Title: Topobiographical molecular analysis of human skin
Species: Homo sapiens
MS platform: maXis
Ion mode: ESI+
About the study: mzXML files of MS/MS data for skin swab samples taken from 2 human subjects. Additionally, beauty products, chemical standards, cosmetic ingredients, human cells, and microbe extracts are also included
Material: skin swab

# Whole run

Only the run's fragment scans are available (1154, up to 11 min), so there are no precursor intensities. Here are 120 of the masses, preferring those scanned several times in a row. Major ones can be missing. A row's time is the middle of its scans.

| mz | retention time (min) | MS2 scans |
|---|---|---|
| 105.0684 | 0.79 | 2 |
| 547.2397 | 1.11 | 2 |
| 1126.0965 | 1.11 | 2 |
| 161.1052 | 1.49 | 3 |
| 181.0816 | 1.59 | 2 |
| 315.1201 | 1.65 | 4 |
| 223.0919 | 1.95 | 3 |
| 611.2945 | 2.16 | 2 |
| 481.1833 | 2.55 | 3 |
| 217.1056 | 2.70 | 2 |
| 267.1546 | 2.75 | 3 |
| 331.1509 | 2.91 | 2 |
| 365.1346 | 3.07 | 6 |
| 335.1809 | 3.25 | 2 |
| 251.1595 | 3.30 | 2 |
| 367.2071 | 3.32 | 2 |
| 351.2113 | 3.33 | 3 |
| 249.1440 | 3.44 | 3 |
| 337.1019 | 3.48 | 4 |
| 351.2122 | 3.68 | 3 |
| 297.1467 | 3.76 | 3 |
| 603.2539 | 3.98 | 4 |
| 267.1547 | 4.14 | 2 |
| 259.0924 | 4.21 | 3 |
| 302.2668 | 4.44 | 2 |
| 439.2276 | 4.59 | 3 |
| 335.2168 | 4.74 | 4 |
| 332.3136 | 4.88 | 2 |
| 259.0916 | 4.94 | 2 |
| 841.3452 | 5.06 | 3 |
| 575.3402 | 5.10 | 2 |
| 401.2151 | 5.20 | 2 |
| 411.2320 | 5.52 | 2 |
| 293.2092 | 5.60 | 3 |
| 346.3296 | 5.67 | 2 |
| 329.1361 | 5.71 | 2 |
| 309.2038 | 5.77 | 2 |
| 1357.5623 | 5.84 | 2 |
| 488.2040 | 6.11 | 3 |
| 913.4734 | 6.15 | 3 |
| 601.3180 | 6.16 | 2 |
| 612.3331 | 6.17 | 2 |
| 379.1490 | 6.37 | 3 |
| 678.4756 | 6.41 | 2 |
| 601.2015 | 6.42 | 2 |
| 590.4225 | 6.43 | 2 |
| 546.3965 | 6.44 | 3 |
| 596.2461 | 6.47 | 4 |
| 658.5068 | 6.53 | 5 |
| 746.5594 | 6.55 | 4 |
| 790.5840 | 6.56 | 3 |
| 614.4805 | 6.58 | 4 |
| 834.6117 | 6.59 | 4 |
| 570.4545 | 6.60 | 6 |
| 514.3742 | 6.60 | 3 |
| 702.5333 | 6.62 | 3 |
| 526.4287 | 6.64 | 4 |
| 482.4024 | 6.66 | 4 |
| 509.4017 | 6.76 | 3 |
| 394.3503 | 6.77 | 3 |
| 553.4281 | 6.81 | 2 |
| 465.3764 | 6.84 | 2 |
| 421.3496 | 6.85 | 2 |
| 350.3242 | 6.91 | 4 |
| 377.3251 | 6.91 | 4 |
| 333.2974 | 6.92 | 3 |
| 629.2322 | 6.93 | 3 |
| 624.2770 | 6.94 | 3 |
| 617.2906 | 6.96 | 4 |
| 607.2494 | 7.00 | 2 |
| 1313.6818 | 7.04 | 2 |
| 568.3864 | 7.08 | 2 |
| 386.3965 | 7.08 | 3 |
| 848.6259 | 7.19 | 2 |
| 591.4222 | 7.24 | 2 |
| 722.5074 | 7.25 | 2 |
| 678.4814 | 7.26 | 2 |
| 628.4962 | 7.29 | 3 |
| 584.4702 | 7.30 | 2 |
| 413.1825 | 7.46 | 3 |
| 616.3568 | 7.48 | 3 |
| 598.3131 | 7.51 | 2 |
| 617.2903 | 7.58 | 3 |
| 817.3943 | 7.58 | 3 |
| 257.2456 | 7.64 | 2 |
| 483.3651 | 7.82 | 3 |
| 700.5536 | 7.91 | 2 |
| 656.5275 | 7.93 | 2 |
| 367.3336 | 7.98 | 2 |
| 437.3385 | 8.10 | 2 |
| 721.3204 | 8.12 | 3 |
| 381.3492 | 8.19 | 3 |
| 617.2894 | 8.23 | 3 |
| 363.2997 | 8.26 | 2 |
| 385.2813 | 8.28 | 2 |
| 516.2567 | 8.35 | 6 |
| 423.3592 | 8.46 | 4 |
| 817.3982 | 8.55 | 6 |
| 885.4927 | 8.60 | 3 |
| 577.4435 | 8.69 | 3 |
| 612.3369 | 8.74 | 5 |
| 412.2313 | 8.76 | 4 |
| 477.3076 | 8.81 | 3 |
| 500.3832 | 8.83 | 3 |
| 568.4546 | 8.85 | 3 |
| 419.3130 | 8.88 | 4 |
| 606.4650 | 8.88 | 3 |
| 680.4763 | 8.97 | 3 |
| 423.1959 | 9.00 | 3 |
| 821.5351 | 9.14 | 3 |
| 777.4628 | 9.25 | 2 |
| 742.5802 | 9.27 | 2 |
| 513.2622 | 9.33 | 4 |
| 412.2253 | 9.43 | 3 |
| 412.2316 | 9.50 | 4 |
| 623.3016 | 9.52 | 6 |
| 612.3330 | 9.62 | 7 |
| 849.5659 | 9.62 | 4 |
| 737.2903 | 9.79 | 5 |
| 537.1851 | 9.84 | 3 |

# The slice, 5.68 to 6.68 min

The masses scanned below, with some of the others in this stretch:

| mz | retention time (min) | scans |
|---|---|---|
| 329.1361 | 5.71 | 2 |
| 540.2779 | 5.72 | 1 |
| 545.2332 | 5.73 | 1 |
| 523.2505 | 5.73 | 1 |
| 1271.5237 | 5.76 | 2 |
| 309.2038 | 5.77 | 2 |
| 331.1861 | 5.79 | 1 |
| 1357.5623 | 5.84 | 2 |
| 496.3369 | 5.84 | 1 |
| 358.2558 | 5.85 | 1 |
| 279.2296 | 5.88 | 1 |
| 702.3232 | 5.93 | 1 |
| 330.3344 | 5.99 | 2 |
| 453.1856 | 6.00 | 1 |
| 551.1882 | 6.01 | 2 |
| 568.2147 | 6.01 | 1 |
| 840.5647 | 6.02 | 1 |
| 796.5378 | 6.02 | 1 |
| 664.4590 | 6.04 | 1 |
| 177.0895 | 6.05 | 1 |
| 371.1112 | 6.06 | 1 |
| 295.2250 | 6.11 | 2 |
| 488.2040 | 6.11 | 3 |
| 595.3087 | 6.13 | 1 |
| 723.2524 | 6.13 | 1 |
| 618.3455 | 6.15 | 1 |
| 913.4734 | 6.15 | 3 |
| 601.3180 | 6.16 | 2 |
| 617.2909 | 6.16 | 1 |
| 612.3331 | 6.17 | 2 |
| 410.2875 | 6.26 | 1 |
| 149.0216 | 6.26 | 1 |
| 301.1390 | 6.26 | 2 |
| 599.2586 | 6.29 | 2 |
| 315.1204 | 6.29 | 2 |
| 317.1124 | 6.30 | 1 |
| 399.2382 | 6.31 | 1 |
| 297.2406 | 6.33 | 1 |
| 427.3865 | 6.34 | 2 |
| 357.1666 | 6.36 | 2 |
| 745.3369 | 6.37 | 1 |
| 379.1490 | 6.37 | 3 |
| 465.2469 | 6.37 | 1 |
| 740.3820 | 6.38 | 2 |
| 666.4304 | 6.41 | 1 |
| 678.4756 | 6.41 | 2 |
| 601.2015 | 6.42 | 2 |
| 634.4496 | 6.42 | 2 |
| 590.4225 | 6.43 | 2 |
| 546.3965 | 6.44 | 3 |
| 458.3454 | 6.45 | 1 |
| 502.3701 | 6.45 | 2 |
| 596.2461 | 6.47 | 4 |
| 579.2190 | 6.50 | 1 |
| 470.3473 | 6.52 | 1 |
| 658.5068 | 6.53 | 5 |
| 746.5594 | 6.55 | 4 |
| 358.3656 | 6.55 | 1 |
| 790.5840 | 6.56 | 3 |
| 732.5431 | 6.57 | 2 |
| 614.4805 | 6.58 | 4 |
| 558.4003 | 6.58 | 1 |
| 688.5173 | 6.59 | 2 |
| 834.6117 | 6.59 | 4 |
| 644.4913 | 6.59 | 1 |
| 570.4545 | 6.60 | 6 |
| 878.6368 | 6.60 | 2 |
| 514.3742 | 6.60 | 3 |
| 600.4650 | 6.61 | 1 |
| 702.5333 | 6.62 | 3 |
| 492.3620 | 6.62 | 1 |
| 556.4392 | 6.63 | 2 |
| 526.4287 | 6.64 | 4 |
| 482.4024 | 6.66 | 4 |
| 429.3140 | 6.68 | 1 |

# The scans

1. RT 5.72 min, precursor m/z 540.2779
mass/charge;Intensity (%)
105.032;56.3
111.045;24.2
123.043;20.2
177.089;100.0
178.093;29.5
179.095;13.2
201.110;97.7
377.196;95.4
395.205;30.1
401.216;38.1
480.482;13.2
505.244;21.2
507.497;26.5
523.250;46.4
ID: Likely formula C27H38O10 ([M+NH4]+, ion C27H42NO10+). Confidence 0.94.
Fragment ions:
- 105.032 = C7H5O+
- 111.045 = C6H7O2+
- 123.043 = C7H7O2+
- 177.089 = C11H13O2+
- 201.110 = C10H17O4+
- 377.196 = C21H29O6+
- 395.205 = C21H31O7+
- 401.216 = C20H33O8+
- 505.244 = C27H37O9+ (loss of H2O + NH3)
- 523.250 = C27H39O10+ (loss of NH3)

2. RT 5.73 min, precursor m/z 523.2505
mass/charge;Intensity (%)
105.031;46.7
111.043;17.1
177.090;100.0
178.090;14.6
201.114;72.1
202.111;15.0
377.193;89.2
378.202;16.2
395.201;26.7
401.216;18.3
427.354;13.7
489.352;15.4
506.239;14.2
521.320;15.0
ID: Comes out with scan 1, and together they fit one molecule, C27H38O10, as [M+NH4]+ there and [M+H]+ here. The ion is then C27H39O10+.
Fragment ions:
- 111.043 = C6H7O2+
- 177.090 = C11H13O2+
- 377.193 = C21H29O6+
- 395.201 = C21H31O7+
- 401.216 = C20H33O8+

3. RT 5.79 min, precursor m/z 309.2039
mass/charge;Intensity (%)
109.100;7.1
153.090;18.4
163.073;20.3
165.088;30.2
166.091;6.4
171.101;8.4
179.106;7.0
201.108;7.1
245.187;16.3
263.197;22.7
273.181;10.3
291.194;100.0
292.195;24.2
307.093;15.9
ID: Likely formula C18H28O4 ([M+H]+, ion C18H29O4+). Confidence 0.73.
Fragment ions:
- 109.100 = C8H13+
- 153.090 = C9H13O2+
- 163.073 = C10H11O2+
- 171.101 = C9H15O3+
- 179.106 = C11H15O2+
- 245.187 = C17H25O+ (loss of CH2O2 + H2O)
- 263.197 = C17H27O2+ (loss of CH2O2)
- 273.181 = C18H25O2+ (loss of 2 H2O)
- 291.194 = C18H27O3+ (loss of H2O)

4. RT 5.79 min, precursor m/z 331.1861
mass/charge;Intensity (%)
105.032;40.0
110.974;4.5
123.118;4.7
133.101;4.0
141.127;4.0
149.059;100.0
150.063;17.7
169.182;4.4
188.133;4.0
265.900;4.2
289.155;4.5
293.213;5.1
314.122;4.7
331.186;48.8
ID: Comes out with scan 3, and the two masses fit one molecule, C18H28O4, as [M+H]+ there and [M+Na]+ here. [M+Na]+ of C18H28O4; best candidate, uncertain: 2-(2-heptoxyethoxy)ethyl benzoate, CCCCCCCOCCOCCOC(=O)c1ccccc1. Confidence 0.54.
Fragment ions:
- 133.101 = C10H13+
- 141.127 = C9H17O+
- 149.059 = C9H9O2+
- 331.186 = C18H28NaO4+ precursor
Chance of each structure for C18H28O4 [M+Na]+:
- 2-(2-heptoxyethoxy)ethyl benzoate, CCCCCCCOCCOCCOC(=O)c1ccccc1, p=0.54
- something else, p=0.46

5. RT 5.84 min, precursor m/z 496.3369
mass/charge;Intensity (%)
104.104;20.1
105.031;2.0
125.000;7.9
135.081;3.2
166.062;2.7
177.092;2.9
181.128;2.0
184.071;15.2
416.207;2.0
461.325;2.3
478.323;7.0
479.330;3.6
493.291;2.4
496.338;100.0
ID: Ion formula C24H51NO7P+; adduct and structure open. Confidence 0.94. Class: Glycerophospholipids.
Fragment ions:
- 105.031 = C7H5O+
- 125.000 = C2H6O4P+
- 135.081 = C9H11O+
- 166.062 = C5H13NO3P+
- 177.092 = C11H13O2+
- 184.071 = C5H15NO4P+
- 478.323 = C24H49NO6P+ (loss of H2O)
- 496.338 = C24H51NO7P+ precursor

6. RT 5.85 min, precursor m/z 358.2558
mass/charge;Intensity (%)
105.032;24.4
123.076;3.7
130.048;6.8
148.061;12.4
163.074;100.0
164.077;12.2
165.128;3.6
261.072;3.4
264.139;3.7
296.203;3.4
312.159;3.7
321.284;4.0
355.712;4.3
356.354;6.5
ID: Likely formula C19H35NO5 ([M+H]+, ion C19H36NO5+). A better scan would help confirm this. Confidence 0.91.
Fragment ions:
- 105.032 = C7H5O+
- 130.048 = C5H8NO3+
- 148.061 = C5H10NO4+
- 163.074 = C10H11O2+
Chance of each structure for C19H35NO5 [M+H]+:
- 2-(tetradecanoylamino)pentanedioic acid, CCCCCCCCCCCCCC(=O)NC(CCC(=O)O)C(=O)O, p=0.47
- something else, p=0.53

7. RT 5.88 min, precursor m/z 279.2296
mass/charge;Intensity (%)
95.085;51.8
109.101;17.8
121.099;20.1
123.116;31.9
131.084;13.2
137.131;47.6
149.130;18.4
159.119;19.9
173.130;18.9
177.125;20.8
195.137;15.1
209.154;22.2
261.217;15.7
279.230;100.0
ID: Ion formula probably C18H31O2+. A better scan would help confirm this. Confidence 0.86.
Fragment ions:
- 95.085 = C7H11+
- 109.101 = C8H13+
- 121.099 = C9H13+
- 123.116 = C9H15+
- 131.084 = C10H11+
- 137.131 = C10H17+
- 149.130 = C11H17+
- 177.125 = C12H17O+
- 195.137 = C12H19O2+ (loss of C6H12)
- 209.154 = C13H21O2+ (loss of C5H10)
- 261.217 = C18H29O+ (loss of H2O)
- 279.230 = C18H31O2+ precursor

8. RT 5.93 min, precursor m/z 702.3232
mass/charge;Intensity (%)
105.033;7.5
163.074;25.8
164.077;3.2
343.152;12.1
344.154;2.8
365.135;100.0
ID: [2M+NH4]+ of C20H22O5; best candidate, uncertain: Di(propylene glycol) dibenzoate, CC(COCC(C)OC(=O)c1ccccc1)OC(=O)c1ccccc1. This ion alone may not settle the call. Confidence 0.51.
Fragment ions:
- 105.033 = C7H5O+
- 163.074 = C10H11O2+
- 343.152 = C20H23O5+

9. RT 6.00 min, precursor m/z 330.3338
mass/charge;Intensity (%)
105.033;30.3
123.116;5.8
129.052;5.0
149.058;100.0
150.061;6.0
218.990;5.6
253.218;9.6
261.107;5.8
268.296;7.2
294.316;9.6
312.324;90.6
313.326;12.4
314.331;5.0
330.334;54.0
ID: Ion formula probably C20H44NO2+. A better scan would help confirm this.

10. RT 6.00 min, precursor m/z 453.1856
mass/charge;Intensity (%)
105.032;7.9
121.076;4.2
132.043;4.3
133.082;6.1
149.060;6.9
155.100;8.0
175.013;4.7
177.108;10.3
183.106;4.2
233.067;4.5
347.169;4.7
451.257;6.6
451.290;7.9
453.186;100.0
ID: Ion formula probably C24H30NaO7+. This ion alone may not settle the call.

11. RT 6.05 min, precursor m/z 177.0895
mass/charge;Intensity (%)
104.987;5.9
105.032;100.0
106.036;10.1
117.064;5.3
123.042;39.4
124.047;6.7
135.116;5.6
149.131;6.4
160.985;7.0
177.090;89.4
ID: Ion formula probably C11H13O2+. May be an in-source fragment. Confidence 0.77.
Fragment ions:
- 105.032 = C7H5O+ (loss of C4H8O)
- 123.042 = C7H7O2+ (loss of C4H6)
- 177.090 = C11H13O2+ precursor

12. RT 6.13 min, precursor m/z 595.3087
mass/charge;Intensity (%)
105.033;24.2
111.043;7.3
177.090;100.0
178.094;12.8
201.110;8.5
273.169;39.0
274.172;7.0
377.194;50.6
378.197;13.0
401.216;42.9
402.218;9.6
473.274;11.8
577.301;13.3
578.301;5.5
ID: Ion formula probably C31H47O11+. Confidence 0.75.
Fragment ions:
- 105.033 = C7H5O+
- 111.043 = C6H7O2+
- 177.090 = C11H13O2+
- 201.110 = C10H17O4+
- 273.169 = C14H25O5+
- 377.194 = C21H29O6+
- 401.216 = C20H33O8+
- 473.274 = C24H41O9+
- 577.301 = C31H45O10+ (loss of H2O)

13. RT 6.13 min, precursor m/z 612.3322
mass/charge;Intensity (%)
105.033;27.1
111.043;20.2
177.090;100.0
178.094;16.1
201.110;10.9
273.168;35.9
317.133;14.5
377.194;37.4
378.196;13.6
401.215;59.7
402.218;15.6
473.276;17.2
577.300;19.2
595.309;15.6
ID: Likely formula C31H46O11 ([M+NH4]+, ion C31H50NO11+). Confidence 0.82.
Fragment ions:
- 105.033 = C7H5O+
- 111.043 = C6H7O2+
- 177.090 = C11H13O2+
- 201.110 = C10H17O4+
- 273.168 = C14H25O5+
- 377.194 = C21H29O6+
- 401.215 = C20H33O8+
- 473.276 = C24H41O9+
- 577.300 = C31H45O10+ (loss of H2O + NH3)
- 595.309 = C31H47O11+ (loss of NH3)

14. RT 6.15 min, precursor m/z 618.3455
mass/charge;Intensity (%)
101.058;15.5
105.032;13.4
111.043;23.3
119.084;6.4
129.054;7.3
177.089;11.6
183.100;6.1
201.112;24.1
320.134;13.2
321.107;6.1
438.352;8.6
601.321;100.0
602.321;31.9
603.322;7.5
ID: Ion formula C30H52NO12+; adduct and structure open. Confidence 0.94.
Fragment ions:
- 101.058 = C5H9O2+
- 105.032 = C7H5O+
- 111.043 = C6H7O2+
- 119.084 = C9H11+
- 129.054 = C6H9O3+
- 177.089 = C11H13O2+
- 183.100 = C10H15O3+
- 201.112 = C10H17O4+
- 320.134 = C13H22NO8+
- 321.107 = C20H17O4+
- 438.352 = C26H48NO4+
- 601.321 = C30H49O12+ (loss of NH3)
- 602.321 = C29H48NO12+ (loss of CH4)

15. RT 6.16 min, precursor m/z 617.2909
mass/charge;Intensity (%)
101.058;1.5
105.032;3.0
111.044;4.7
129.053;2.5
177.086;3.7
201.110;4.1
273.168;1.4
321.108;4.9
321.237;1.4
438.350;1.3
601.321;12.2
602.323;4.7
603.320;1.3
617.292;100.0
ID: Appears at about the same time as scan 13, and the two masses fit one molecule, C31H46O11, as [M+NH4]+ there and [M+Na]+ here. So this ion is probably C31H46NaO11+.
Fragment ions:
- 101.058 = C5H9O2+
- 105.032 = C7H5O+
- 111.044 = C6H7O2+
- 177.086 = C9H14NaO2+
- 617.292 = C31H46NaO11+ precursor

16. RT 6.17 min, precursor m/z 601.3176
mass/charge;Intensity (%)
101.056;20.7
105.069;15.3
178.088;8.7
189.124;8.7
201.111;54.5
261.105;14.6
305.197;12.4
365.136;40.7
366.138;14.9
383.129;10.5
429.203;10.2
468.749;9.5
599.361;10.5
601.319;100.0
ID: Ion formula C30H49O12+; adduct and structure open. A better scan would help confirm this.

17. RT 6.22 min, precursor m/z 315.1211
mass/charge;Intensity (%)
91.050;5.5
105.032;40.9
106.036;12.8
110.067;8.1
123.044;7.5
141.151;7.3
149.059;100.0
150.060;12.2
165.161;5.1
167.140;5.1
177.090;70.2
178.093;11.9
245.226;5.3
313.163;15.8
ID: [M+H]+ of C18H18O5, probably Diethylene glycol dibenzoate, O=C(OCCOCCOC(=O)c1ccccc1)c1ccccc1. Confidence 0.84.
Fragment ions:
- 105.032 = C7H5O+ benzoyl
- 123.044 = C7H7O2+ (*OC(=O)c1ccccc1)
- 149.059 = C9H9O2+ (*CCOC(=O)c1ccccc1)
- 177.090 = C11H13O2+
Chance of each structure for C18H18O5 [M+H]+:
- Diethylene glycol dibenzoate, O=C(OCCOCCOC(=O)c1ccccc1)c1ccccc1, p=0.84
- something else, p=0.16

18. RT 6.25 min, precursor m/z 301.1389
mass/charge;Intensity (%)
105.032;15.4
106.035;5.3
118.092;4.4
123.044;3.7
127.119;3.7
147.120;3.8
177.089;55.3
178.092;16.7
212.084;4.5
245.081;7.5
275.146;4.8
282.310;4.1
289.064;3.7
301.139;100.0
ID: Ion formula probably C16H22NaO4+. A better scan would help confirm this. Confidence 0.79.
Fragment ions:
- 105.032 = C7H5O+
- 123.044 = C7H7O2+
- 301.139 = C16H22NaO4+ precursor

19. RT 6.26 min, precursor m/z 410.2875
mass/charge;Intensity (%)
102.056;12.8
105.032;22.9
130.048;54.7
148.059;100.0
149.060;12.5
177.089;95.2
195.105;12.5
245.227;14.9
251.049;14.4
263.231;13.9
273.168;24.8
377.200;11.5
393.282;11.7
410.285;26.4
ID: Ion formula probably C23H40NO5+. Confidence 0.58.
Fragment ions:
- 102.056 = C4H8NO2+
- 105.032 = C7H5O+
- 130.048 = C5H8NO3+
- 148.059 = C5H10NO4+
- 177.089 = C11H13O2+
- 245.227 = C18H29+
- 273.168 = C14H25O5+
- 410.285 = C23H40NO5+ precursor

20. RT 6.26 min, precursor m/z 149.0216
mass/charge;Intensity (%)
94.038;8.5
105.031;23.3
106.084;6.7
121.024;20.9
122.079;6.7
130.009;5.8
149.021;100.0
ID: Ion formula probably C8H5O3+. A better scan would help confirm this.

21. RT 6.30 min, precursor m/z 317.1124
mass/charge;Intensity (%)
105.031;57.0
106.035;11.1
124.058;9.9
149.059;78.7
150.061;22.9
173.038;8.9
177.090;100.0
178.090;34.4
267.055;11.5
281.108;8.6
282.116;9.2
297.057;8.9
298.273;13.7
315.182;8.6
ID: Likely formula C15H21ClO5 ([M+H]+, ion C15H22ClO5+). A better scan would help confirm this. Confidence 0.70.
Fragment ions:
- 105.031 = C7H5O+
- 149.059 = C9H9O2+
- 177.090 = C11H13O2+
Chance of each structure for C15H21ClO5 [M+H]+:
- 2-[2-[2-(2-chloroethoxy)ethoxy]ethoxy]ethyl benzoate, O=C(OCCOCCOCCOCCCl)c1ccccc1 (in silico), p=0.11
- something else, p=0.89

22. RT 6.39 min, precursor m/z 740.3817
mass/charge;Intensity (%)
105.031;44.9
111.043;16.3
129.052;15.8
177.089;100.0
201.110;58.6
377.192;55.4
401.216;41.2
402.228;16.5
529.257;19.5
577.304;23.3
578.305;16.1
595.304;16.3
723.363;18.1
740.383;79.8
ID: Ion formula C37H58NO14+; adduct and structure open. Confidence 0.92.
Fragment ions:
- 111.043 = C6H7O2+
- 177.089 = C11H13O2+
- 201.110 = C10H17O4+
- 401.216 = C20H33O8+
- 529.257 = C26H41O11+
- 578.305 = C34H44NO7+
- 595.304 = C31H47O11+
- 723.363 = C37H55O14+ (loss of NH3)
- 740.383 = C37H58NO14+ precursor

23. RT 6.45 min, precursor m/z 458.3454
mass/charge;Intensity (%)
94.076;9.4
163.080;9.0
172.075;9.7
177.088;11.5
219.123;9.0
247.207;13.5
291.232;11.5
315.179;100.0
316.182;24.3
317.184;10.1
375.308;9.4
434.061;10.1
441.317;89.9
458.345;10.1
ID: Likely formula C25H44O6 ([M+NH4]+, ion C25H48NO6+). Confidence 0.90. Class: Benzene and substituted derivatives. A better scan would help confirm this.
Fragment ions:
- 172.075 = C11H10NO+
- 219.123 = C10H19O5+
- 247.207 = C17H27O+
- 315.179 = C16H27O6+
- 375.308 = C21H43O5+ (loss of C4H5NO)
- 441.317 = C25H45O6+ (loss of NH3)
- 458.345 = C25H48NO6+ precursor
Chance of each structure for C25H44O6 [M+NH4]+:
- CCCCCCC(C)(C)c1ccc(OCCOCCOCCOCCOCCO)cc1, p=0.40
- CCCCCCCCCc1ccc(OCCOCCOCCOCCOCCO)cc1, p=0.05
- CCC(C)CCC(CC)c1ccc(OCCOCCOCCOCCOCCO)cc1, p=0.03
- CCCCCC(C)(CC)c1ccc(OCCOCCOCCOCCOCCO)cc1, p=0.03
- something else, p=0.49

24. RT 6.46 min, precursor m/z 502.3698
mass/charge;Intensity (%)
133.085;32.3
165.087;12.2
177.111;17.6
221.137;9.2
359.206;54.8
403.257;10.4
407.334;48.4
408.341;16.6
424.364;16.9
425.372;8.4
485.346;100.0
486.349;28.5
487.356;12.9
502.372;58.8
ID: Likely formula C27H48O7 ([M+NH4]+, ion C27H52NO7+). A better scan would help confirm this. Confidence 0.84.
Fragment ions:
- 359.206 = C18H31O7+
- 407.334 = C22H47O6+ (loss of C5H5NO)
- 408.341 = C25H46NO3+ (loss of C2H6O4)
- 485.346 = C27H49O7+ (loss of NH3)
- 502.372 = C27H52NO7+ precursor
Chance of each structure for C27H48O7 [M+NH4]+:
- CCCCCCC(C)(C)c1ccc(OCCOCCOCCOCCOCCOCCO)cc1, p=0.13
- CCCCCCCCCc1ccc(OCCOCCOCCOCCOCCOCCO)cc1, p=0.03
- something else, p=0.84

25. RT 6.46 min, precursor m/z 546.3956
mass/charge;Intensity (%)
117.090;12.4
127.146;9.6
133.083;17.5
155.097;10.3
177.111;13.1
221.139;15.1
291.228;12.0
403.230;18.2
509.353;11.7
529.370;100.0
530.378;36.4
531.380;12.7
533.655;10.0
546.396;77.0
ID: Likely formula C29H52O8 ([M+NH4]+, ion C29H56NO8+). A better scan would help confirm this. Confidence 0.79.
Fragment ions:
- 117.090 = C6H13O2+
- 127.146 = C9H19+
- 291.228 = C19H31O2+
- 403.230 = C20H35O8+
- 529.370 = C29H53O8+ (loss of NH3)
- 546.396 = C29H56NO8+ precursor
Chance of each structure for C29H52O8 [M+NH4]+:
- CCCCCCC(C)(C)c1ccc(OCCOCCOCCOCCOCCOCCOCCO)cc1, p=0.06
- CCCCCCCCCc1ccc(OCCOCCOCCOCCOCCOCCOCCO)cc1, p=0.04
- something else, p=0.90

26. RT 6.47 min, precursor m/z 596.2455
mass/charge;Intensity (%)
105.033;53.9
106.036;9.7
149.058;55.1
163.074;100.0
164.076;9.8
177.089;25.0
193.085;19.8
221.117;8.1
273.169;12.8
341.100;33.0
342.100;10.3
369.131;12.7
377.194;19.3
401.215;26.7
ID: Ion formula probably C32H38NO10+. Confidence 0.74.
Fragment ions:
- 105.033 = C7H5O+
- 149.058 = C9H9O2+
- 163.074 = C10H11O2+
- 177.089 = C11H13O2+
- 193.085 = C11H13O3+
- 221.117 = C13H17O3+
- 273.169 = C14H25O5+
- 341.100 = C19H17O6+
- 369.131 = C21H21O6+
- 377.194 = C21H29O6+

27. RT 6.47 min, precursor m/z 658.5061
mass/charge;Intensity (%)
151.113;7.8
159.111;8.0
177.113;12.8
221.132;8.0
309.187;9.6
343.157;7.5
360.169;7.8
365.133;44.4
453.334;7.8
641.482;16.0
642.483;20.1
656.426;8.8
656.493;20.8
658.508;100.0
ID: Ion formula probably C33H72NO11+. A better scan would help confirm this.

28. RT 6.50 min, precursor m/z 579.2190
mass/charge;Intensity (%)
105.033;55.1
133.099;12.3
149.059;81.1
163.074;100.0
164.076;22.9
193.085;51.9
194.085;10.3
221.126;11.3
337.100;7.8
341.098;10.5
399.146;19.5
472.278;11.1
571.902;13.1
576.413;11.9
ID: Likely formula C32H34O10 ([M+H]+, ion C32H35O10+). Confidence 0.71. Class: Benzene and substituted derivatives.
Fragment ions:
- 105.033 = C7H5O+
- 133.099 = C10H13+
- 149.059 = C9H9O2+
- 163.074 = C10H11O2+
- 193.085 = C11H13O3+
- 341.098 = C19H17O6+
- 399.146 = C22H23O7+

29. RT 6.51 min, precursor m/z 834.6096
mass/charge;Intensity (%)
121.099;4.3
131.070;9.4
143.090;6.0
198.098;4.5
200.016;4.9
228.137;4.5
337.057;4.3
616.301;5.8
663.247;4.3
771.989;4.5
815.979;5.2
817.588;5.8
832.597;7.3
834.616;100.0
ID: Ion formula probably C41H88NO15+. A better scan would help confirm this.

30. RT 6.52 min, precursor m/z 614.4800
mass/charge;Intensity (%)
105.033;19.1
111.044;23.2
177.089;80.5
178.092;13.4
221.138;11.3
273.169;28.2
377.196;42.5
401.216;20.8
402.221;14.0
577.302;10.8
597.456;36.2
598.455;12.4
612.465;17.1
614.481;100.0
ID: Likely formula C31H64O10 ([M+NH4]+, ion C31H68NO10+). A better scan would help confirm this. Confidence 0.85.
Fragment ions:
- 105.033 = C7H5O+
- 111.044 = C6H7O2+
- 177.089 = C11H13O2+
- 221.138 = C10H21O5+
- 273.169 = C14H25O5+
- 597.456 = C31H65O10+ (loss of NH3)
- 598.455 = C30H64NO10+ (loss of CH4)
- 614.481 = C31H68NO10+ precursor
Chance of each structure for C31H64O10 [M+NH4]+:
- CCCCCCCCCCCCCOCCOCCOCCOCCOCCOCCOCCOCCOCCO, p=0.29
- CC(C)CCCCCCCCCCOCCOCCOCCOCCOCCOCCOCCOCCOCCO, p=0.06
- CCCCCCCCCCC(C)COCCOCCOCCOCCOCCOCCOCCOCCOCCO, p=0.05
- something else, p=0.60

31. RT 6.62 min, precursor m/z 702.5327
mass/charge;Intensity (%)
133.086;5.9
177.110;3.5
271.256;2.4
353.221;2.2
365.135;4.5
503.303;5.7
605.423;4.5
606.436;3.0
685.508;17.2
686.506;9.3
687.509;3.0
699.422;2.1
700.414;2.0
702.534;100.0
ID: Ion formula C35H76NO12+; adduct and structure open. Confidence 0.94. Class: Organooxygen compounds.
Fragment ions:
- 133.086 = C6H13O3+
- 177.110 = C8H17O4+
- 503.303 = C22H47O12+
- 685.508 = C35H73O12+ (loss of NH3)
- 686.506 = C34H72NO12+ (loss of CH4)
- 702.534 = C35H76NO12+ precursor

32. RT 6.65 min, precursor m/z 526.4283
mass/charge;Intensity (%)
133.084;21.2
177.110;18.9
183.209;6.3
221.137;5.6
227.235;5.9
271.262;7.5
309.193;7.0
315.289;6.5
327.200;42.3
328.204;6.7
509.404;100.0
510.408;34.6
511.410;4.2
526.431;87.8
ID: Likely formula C27H56O8 ([M+NH4]+, ion C27H60NO8+). Confidence 0.95.
Fragment ions:
- 183.209 = C13H27+
- 227.235 = C15H31O+
- 271.262 = C17H35O2+
- 327.200 = C14H31O8+
- 509.404 = C27H57O8+ (loss of NH3)
- 526.431 = C27H60NO8+ precursor
Chance of each structure for C27H56O8 [M+NH4]+:
- CC(C)CCCCCCCCCCOCCOCCOCCOCCOCCOCCOCCO, p=0.16
- CCCCCCCCCCCCCOCCOCCOCCOCCOCCOCCOCCO, p=0.13
- something else, p=0.71

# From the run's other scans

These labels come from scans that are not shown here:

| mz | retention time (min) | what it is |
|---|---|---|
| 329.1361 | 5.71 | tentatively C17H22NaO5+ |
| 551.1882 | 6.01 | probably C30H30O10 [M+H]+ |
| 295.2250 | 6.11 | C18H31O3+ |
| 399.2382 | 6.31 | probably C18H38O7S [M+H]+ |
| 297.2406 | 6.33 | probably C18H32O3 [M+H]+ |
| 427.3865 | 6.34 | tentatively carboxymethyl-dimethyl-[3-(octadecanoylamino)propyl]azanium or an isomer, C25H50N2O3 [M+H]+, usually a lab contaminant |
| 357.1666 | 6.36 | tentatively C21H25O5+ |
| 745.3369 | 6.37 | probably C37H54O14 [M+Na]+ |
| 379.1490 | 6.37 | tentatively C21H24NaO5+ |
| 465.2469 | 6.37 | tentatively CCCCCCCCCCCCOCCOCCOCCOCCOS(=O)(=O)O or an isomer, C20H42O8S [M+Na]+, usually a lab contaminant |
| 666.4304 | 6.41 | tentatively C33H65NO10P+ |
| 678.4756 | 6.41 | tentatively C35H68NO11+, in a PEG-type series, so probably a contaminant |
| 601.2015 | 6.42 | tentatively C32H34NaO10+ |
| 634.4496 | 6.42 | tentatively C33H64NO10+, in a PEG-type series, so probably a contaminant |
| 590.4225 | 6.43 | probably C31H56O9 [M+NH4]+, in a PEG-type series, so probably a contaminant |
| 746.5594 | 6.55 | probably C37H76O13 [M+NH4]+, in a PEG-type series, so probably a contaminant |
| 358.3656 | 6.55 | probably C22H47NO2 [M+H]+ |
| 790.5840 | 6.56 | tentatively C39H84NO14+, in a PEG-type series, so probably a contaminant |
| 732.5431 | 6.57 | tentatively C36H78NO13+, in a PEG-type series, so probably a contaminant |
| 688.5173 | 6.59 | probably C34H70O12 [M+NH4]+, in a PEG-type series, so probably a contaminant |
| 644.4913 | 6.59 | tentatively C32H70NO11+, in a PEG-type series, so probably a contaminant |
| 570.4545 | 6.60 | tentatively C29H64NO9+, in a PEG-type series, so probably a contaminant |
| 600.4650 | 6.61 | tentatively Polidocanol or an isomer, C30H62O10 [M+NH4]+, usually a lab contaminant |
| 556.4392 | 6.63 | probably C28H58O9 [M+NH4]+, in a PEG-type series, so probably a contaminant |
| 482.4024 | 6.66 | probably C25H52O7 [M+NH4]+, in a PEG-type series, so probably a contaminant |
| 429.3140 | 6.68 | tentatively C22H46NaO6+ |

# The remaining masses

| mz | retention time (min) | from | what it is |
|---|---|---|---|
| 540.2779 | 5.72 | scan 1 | probably C27H38O10 [M+NH4]+ |
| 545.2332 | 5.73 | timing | probably [M+Na]+ of the molecule that gives 540.2779 (C27H38O10) |
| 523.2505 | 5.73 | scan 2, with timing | probably [M+H]+ of the molecule that gives 540.2779 (C27H38O10) |
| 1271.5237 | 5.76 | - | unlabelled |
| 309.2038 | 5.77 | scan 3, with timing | probably [M+H]+ of the molecule that gives 331.1861 (tentatively 2-(2-heptoxyethoxy)ethyl benzoate), usually a lab contaminant |
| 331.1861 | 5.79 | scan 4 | tentatively 2-(2-heptoxyethoxy)ethyl benzoate, C18H28O4 [M+Na]+, usually a lab contaminant |
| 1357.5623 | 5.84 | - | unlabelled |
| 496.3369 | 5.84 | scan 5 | C24H51NO7P+ |
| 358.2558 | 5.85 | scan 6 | probably C19H35NO5 [M+H]+ |
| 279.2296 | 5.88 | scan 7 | tentatively C18H31O2+ |
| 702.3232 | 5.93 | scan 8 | tentatively Di(propylene glycol) dibenzoate, C20H22O5 [2M+NH4]+, usually a lab contaminant |
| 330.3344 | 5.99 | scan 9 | tentatively C20H44NO2+ |
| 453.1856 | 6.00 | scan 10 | tentatively C24H30NaO7+ |
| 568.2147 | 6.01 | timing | probably [M+NH4]+ of the molecule that gives 551.1882 (C30H30O10) |
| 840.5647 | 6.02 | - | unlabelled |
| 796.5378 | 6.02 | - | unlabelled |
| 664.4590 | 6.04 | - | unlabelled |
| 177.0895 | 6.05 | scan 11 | tentatively C11H13O2+ |
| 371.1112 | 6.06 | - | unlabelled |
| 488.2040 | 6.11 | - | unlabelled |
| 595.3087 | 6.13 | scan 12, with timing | probably [M+H]+ of the molecule that gives 612.3331 (C31H46O11) |
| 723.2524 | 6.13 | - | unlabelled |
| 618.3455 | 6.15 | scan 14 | C30H52NO12+ |
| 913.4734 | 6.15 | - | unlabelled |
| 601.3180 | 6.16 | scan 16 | probably C30H49O12+ |
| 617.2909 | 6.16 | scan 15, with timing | probably [M+Na]+ of the molecule that gives 612.3331 (C31H46O11) |
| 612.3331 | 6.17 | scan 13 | probably C31H46O11 [M+NH4]+ |
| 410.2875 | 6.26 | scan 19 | tentatively C23H40NO5+ |
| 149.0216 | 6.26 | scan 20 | tentatively C8H5O3+ |
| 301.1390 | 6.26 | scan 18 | tentatively C16H22NaO4+ |
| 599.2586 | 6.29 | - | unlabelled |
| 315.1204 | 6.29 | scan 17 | likely Diethylene glycol dibenzoate, C18H18O5 [M+H]+, usually a lab contaminant |
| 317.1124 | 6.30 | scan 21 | probably C15H21ClO5 [M+H]+ |
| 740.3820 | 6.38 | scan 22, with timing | probably [M+NH4]+ of the molecule that gives 745.3369 (C37H54O14) |
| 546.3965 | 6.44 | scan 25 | probably C29H52O8 [M+NH4]+, in a PEG-type series, so probably a contaminant |
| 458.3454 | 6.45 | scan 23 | probably C25H44O6 [M+NH4]+, in a PEG-type series, so probably a contaminant |
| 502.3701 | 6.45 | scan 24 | probably C27H48O7 [M+NH4]+, in a PEG-type series, so probably a contaminant |
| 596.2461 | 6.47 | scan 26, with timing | probably [M+NH4]+ of the molecule that gives 579.2190 (C32H34O10) |
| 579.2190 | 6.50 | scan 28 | probably C32H34O10 [M+H]+ |
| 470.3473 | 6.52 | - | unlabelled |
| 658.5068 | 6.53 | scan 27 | tentatively C33H72NO11+, in a PEG-type series, so probably a contaminant |
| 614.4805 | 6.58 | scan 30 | probably C31H64O10 [M+NH4]+, in a PEG-type series, so probably a contaminant |
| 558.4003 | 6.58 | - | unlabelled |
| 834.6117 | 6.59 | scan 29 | tentatively C41H88NO15+, in a PEG-type series, so probably a contaminant |
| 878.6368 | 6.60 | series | likely an ethoxylated polymer, in a series 44.026 Da apart in neutral mass |
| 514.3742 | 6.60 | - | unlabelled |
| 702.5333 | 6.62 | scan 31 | C35H76NO12+, in a PEG-type series, so probably a contaminant |
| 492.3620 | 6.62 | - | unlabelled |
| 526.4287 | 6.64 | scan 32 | probably C27H56O8 [M+NH4]+, in a PEG-type series, so probably a contaminant |

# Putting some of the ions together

- At 5.72 min, 3 masses probably come from one molecule, C27H38O10: 540.2779 [M+NH4]+, 523.2505 [M+H]+ and 545.2332 [M+Na]+.
- At 5.79 min, 2 masses probably come from one molecule, tentatively 2-(2-heptoxyethoxy)ethyl benzoate (C18H28O4), usually a lab contaminant: 331.1861 [M+Na]+ and 309.2038 [M+H]+.
- At 6.01 min, 2 masses probably come from one molecule, C30H30O10: 551.1882 [M+H]+ and 568.2147 [M+NH4]+.
- At 6.17 min, 3 masses probably come from one molecule, C31H46O11: 612.3331 [M+NH4]+, 595.3087 [M+H]+ and 617.2909 [M+Na]+.
- At 6.37 min, 2 masses probably come from one molecule, C37H54O14: 745.3369 [M+Na]+ and 740.3820 [M+NH4]+.
- At 6.50 min, 2 masses probably come from one molecule, C32H34O10: 579.2190 [M+H]+ and 596.2461 [M+NH4]+.